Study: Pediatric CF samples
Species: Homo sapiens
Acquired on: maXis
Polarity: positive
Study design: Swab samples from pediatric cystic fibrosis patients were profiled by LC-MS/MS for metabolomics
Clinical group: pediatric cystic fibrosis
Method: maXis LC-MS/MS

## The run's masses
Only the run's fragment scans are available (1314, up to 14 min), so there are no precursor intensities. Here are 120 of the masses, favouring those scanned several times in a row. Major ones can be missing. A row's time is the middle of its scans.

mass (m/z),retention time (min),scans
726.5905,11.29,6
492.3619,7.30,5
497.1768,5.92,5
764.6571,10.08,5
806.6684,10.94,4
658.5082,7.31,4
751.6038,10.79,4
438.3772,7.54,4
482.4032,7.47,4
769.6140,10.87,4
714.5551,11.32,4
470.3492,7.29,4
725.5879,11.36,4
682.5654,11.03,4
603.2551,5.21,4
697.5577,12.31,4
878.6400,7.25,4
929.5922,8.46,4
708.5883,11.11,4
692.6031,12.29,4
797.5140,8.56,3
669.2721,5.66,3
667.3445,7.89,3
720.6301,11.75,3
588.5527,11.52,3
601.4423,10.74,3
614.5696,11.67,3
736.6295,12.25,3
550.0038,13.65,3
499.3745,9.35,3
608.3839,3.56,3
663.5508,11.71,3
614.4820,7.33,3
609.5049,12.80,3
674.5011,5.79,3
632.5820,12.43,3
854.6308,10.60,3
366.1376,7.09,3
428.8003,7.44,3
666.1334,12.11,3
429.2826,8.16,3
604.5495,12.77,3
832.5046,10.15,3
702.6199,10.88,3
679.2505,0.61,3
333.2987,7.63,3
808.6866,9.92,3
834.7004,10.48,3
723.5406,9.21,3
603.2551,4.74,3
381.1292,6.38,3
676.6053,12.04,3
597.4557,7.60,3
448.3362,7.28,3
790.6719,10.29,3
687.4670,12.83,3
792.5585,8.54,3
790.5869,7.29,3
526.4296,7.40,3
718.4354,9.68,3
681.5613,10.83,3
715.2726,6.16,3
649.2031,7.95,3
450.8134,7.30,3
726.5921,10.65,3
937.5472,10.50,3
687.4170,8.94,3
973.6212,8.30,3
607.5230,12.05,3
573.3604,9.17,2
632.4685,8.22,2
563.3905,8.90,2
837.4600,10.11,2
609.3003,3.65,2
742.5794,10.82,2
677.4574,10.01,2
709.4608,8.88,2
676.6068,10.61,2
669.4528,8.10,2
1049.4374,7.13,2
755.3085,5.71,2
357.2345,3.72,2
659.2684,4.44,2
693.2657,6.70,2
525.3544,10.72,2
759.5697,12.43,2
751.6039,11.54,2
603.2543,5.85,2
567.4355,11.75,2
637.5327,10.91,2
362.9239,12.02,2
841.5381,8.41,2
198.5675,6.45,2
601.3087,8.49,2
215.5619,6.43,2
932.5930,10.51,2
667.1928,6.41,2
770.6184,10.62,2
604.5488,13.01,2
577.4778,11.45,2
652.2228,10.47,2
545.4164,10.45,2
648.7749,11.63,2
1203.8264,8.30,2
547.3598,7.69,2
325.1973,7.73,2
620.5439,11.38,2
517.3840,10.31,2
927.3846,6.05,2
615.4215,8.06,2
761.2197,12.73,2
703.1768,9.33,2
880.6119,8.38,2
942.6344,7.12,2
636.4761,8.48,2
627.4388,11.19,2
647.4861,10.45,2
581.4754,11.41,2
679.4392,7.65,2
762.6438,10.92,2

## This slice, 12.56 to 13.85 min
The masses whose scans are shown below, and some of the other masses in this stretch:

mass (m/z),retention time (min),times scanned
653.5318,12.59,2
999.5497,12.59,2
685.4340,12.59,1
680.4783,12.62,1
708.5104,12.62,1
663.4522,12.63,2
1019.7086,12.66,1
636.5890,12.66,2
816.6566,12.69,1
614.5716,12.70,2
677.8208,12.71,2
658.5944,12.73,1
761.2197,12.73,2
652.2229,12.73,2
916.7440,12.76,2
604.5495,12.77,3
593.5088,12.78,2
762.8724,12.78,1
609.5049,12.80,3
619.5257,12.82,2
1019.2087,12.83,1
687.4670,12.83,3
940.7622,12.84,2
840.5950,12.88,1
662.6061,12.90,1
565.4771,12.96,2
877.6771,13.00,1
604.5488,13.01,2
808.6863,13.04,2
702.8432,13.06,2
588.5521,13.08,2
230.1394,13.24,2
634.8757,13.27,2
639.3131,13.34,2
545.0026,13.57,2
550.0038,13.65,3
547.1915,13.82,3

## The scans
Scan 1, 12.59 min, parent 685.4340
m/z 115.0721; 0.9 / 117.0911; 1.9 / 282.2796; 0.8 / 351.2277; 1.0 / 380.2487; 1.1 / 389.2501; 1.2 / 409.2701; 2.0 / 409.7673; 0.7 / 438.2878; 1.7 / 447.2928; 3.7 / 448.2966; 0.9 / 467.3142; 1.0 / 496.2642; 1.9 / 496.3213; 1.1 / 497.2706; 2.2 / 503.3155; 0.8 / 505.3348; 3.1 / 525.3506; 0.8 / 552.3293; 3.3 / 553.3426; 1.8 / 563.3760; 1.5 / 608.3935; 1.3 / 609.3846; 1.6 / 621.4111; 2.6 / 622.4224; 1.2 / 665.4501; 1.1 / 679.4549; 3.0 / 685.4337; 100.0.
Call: The ion is C42H63NaO4P+. Another ion of the same compound would help confirm this.

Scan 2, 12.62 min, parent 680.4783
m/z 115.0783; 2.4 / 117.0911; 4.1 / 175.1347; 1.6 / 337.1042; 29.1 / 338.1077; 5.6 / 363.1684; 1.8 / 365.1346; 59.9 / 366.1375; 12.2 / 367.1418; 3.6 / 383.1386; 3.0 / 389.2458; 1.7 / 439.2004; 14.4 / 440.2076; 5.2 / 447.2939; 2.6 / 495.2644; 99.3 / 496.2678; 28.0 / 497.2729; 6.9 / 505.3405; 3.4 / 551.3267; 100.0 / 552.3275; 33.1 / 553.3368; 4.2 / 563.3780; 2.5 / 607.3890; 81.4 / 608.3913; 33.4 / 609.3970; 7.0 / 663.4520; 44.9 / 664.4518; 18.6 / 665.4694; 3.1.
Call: [M+NH4]+ of C42H63O4P, probably Tris(2,4-di-tert-butylphenyl)phosphate, CC(C)(C)c1ccc(OP(=O)(Oc2ccc(C(C)(C)C)cc2C(C)(C)C)Oc2ccc(C(C)(C)C)cc2C(C)(C)C)c(C(C)(C)C)c1. (p = 0.78). Likely class: Organic phosphoric acids and derivatives.
Peaks: 663.4520 C42H64O4P+ | 607.3890 C38H56O4P+ | 551.3267 C34H48O4P+ | 495.2644 C30H40O4P+ | 439.2004 C26H32O4P+
Ranked candidates for C42H63O4P [M+NH4]+: 0.78 Tris(2,4-di-tert-butylphenyl)phosphate, CC(C)(C)c1ccc(OP(=O)(Oc2ccc(C(C)(C)C)cc2C(C)(C)C)Oc2ccc(C(C)(C)C)cc2C(C)(C)C)c(C(C)(C)C)c1 | 0.22 not listed

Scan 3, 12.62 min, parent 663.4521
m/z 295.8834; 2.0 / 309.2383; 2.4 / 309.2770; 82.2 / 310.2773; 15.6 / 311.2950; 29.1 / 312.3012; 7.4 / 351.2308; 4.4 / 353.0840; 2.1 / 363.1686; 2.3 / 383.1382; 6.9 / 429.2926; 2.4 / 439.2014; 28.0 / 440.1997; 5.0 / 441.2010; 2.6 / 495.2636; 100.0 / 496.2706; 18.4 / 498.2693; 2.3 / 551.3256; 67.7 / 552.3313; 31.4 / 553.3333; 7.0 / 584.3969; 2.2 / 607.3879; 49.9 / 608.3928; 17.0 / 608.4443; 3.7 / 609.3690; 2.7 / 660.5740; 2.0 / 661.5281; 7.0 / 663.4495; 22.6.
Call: Elutes with scan 2, and the two masses fit one molecule, C42H63O4P, as [M+NH4]+ there and [M+H]+ here. C42H63O4P, [M+H]+: Tris(2,4-di-tert-butylphenyl)phosphate or an isomer (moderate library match). CC(C)(C)c1ccc(OP(=O)(Oc2ccc(C(C)(C)C)cc2C(C)(C)C)Oc2ccc(C(C)(C)C)cc2C(C)(C)C)c(C(C)(C)C)c1. Compound class: Organic acids and derivatives > Organic phosphoric acids and derivatives.
Peaks: 663.4495 C42H64O4P+ precursor | 607.3879 C38H56O4P+ | 551.3256 C34H48O4P+ | 496.2706 C30H41O4P+• | 495.2636 C30H40O4P+ | 439.2014 C26H32O4P+ | 383.1382 C22H24O4P+

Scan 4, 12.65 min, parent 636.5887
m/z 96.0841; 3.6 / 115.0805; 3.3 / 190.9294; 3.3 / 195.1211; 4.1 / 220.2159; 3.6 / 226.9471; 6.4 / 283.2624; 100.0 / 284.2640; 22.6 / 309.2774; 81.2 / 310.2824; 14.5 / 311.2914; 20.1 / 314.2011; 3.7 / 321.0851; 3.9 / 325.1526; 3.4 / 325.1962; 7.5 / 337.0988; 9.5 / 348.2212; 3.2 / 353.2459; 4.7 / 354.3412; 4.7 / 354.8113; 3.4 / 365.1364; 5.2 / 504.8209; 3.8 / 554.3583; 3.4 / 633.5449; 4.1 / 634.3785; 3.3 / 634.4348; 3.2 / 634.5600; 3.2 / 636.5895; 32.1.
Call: Candidate ion formulas, none certain: C40H78NO4+ 0.35.

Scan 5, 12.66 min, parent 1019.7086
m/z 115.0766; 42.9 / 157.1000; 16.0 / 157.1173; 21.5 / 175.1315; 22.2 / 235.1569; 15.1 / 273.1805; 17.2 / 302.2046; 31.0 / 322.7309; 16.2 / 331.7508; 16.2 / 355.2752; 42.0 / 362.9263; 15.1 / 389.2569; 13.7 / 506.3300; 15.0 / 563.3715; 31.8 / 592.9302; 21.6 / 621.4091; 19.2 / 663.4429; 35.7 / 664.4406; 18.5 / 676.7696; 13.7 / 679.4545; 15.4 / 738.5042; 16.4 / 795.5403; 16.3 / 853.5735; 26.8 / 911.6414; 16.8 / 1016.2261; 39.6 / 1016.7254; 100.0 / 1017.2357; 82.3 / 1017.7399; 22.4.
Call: Fragments with one fitting formula: 157.1000 C12H13+.

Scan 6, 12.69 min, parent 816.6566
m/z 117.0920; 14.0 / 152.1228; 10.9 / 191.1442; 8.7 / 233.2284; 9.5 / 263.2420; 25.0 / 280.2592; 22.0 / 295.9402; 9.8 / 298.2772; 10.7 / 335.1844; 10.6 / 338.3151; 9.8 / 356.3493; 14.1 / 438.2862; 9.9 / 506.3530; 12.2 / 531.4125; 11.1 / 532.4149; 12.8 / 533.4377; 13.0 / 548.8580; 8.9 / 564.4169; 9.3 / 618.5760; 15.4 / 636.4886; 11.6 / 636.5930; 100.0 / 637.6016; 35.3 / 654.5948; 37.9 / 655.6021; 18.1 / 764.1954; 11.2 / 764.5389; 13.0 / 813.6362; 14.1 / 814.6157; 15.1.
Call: Likely formula C46H89NO10 ([M+H]+, ion C46H90NO10+). A better scan would help confirm this. (p = 0.74).
Peaks: 655.6021 C44H79O3+ | 654.5948 C44H78O3+• | 636.5930 C40H78NO4+ | 533.4377 C30H61O7+ | 335.1844 C19H27O5+

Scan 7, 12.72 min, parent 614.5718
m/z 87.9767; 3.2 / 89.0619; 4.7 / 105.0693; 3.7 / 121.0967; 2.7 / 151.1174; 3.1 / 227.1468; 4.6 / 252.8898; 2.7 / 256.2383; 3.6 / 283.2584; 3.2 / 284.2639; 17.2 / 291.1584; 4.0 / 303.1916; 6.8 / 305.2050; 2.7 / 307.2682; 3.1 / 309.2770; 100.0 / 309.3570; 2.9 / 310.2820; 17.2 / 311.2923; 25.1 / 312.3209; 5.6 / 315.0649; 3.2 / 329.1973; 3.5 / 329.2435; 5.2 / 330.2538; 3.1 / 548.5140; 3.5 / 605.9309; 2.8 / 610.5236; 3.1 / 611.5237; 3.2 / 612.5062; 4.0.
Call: Likely formula C37H72O5 ([M+NH4]+, ion C37H76NO5+). (p = 0.78).
Peaks: 311.2923 C20H39O2+ | 309.2770 C20H37O2+

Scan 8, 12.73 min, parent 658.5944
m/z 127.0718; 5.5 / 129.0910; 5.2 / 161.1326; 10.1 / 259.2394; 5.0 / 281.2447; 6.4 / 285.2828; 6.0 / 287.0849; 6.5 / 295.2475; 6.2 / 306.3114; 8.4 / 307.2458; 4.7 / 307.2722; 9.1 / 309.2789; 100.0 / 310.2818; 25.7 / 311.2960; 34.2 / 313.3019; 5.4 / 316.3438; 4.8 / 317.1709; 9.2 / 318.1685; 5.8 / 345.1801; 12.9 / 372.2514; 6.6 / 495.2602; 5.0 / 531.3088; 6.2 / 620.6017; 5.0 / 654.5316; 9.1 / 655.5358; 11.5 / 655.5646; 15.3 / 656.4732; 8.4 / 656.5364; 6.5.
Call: Fragments with one fitting formula: 161.1326 C12H17+, 129.0910 C7H13O2+.

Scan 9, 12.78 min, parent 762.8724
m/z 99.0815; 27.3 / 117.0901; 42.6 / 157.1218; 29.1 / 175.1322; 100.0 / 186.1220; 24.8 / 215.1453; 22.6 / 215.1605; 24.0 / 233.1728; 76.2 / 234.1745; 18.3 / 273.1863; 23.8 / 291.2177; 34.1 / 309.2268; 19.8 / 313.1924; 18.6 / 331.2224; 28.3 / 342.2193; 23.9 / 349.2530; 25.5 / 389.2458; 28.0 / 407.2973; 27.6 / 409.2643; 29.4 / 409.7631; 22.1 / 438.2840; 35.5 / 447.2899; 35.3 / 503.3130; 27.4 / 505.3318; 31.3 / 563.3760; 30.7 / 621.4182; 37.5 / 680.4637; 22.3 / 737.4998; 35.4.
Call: Not annotated.

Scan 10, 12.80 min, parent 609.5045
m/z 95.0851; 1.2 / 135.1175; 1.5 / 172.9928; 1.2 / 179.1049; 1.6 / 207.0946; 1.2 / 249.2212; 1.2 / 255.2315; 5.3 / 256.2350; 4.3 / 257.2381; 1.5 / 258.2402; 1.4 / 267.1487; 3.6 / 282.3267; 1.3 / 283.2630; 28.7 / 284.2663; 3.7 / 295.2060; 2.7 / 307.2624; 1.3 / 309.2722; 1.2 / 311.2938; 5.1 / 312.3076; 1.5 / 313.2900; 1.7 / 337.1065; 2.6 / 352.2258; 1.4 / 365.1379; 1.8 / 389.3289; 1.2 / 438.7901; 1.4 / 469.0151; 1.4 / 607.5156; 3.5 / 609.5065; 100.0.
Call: Tentative composition C37H69O6+. A better scan would help confirm this. (p = 0.71).
Peaks: 609.5065 C37H69O6+ precursor | 311.2938 C20H39O2+ | 307.2624 C20H35O2+ | 295.2060 C21H27O+ | 283.2630 C18H35O2+ | 255.2315 C16H31O2+ | 249.2212 C17H29O+ | 95.0851 C7H11+

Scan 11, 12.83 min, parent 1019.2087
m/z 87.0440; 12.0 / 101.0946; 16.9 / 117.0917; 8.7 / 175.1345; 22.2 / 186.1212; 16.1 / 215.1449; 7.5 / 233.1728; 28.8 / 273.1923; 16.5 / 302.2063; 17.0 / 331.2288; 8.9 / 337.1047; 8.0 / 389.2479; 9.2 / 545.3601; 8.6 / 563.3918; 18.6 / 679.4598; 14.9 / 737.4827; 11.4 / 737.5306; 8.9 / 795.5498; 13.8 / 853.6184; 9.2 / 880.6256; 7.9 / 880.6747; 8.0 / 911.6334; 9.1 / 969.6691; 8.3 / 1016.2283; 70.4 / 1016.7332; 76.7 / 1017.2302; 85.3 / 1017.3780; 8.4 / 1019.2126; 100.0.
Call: Fragments with one fitting formula: 87.0440 C4H7O2+.

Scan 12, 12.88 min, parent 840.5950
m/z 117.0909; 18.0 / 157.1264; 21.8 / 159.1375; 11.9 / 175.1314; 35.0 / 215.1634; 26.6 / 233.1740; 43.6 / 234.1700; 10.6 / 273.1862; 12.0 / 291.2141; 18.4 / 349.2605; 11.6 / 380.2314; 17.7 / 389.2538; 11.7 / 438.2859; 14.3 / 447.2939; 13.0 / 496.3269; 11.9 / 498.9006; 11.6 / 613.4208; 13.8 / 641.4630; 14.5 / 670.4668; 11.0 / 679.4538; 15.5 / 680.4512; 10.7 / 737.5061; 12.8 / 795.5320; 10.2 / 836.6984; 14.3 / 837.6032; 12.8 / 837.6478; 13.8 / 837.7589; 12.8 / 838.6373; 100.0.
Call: Fragments with one fitting formula: 159.1375 C9H19O2+, 117.0909 C6H13O2+.

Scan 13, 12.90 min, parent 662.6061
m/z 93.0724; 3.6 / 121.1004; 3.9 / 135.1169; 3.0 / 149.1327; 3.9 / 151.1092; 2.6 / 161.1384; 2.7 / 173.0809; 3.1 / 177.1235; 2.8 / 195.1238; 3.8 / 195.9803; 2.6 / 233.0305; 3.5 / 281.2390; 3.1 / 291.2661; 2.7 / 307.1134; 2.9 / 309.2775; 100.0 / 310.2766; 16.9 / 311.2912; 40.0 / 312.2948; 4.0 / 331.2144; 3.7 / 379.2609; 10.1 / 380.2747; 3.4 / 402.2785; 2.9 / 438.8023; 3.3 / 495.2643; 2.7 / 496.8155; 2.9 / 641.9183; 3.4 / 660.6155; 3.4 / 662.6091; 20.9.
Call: Tentative composition C42H80NO4+. (p = 0.59).
Peaks: 662.6091 C42H80NO4+ precursor | 309.2775 C20H37O2+
Ranked candidates for C42H80NO4 [M]+: 0.05 dimethyl-bis[2-[(Z)-octadec-9-enoyl]oxyethyl]azanium, CCCCCCCCC=CCCCCCCCC(=O)OCC[N+](C)(C)CCOC(=O)CCCCCCCC=CCCCCCCCC | 0.95 not listed

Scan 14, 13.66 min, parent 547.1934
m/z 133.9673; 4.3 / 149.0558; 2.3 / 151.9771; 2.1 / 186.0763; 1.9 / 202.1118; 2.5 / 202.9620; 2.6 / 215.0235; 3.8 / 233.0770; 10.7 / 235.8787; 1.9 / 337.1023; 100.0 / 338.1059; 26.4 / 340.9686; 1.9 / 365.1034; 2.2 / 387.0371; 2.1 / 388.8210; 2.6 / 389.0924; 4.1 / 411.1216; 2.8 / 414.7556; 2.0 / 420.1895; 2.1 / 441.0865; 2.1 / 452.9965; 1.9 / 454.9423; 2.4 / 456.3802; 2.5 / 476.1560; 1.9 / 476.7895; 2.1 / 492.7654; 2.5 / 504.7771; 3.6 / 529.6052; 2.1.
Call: Candidate ion formulas, none certain: C23H35N2O11S+ 0.22.

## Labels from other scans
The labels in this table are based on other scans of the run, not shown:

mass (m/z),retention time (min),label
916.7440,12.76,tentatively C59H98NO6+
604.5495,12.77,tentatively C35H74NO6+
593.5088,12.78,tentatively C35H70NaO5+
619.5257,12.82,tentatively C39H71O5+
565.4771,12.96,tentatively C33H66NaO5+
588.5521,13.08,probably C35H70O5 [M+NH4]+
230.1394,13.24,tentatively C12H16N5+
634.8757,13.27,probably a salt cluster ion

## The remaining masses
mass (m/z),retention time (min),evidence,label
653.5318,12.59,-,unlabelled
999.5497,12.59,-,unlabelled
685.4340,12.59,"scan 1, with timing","probably [M+Na]+ of the molecule that gives 680.4783 (likely Tris(2,4-di-tert-butylphenyl)phosphate), usually a lab contaminant"
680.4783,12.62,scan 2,"likely Tris(2,4-di-tert-butylphenyl)phosphate, C42H63O4P [M+NH4]+, usually a lab contaminant"
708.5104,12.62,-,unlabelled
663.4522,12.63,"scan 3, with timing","probably [M+H]+ of the molecule that gives 680.4783 (likely Tris(2,4-di-tert-butylphenyl)phosphate), usually a lab contaminant"
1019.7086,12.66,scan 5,unlabelled
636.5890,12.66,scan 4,unlabelled
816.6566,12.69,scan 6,probably C46H89NO10 [M+H]+
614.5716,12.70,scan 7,probably C37H72O5 [M+NH4]+
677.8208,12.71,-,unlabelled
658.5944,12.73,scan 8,unlabelled
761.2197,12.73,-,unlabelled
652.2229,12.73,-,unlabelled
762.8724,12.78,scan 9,unlabelled
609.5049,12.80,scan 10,tentatively C37H69O6+
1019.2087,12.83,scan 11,unlabelled
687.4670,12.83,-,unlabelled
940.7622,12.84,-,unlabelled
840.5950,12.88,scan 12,unlabelled
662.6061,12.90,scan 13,tentatively C42H80NO4+
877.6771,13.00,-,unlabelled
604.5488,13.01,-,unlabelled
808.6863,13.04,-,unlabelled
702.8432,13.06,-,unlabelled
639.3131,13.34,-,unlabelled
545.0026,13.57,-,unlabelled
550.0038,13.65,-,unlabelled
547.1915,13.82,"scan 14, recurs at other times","unlabelled (perhaps background, or a peak's tail)"

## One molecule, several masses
- At 12.62 min, 3 masses probably come from one molecule, likely Tris(2,4-di-tert-butylphenyl)phosphate (C42H63O4P), usually a lab contaminant: 680.4783 [M+NH4]+, 663.4522 [M+H]+ and 685.4340 [M+Na]+.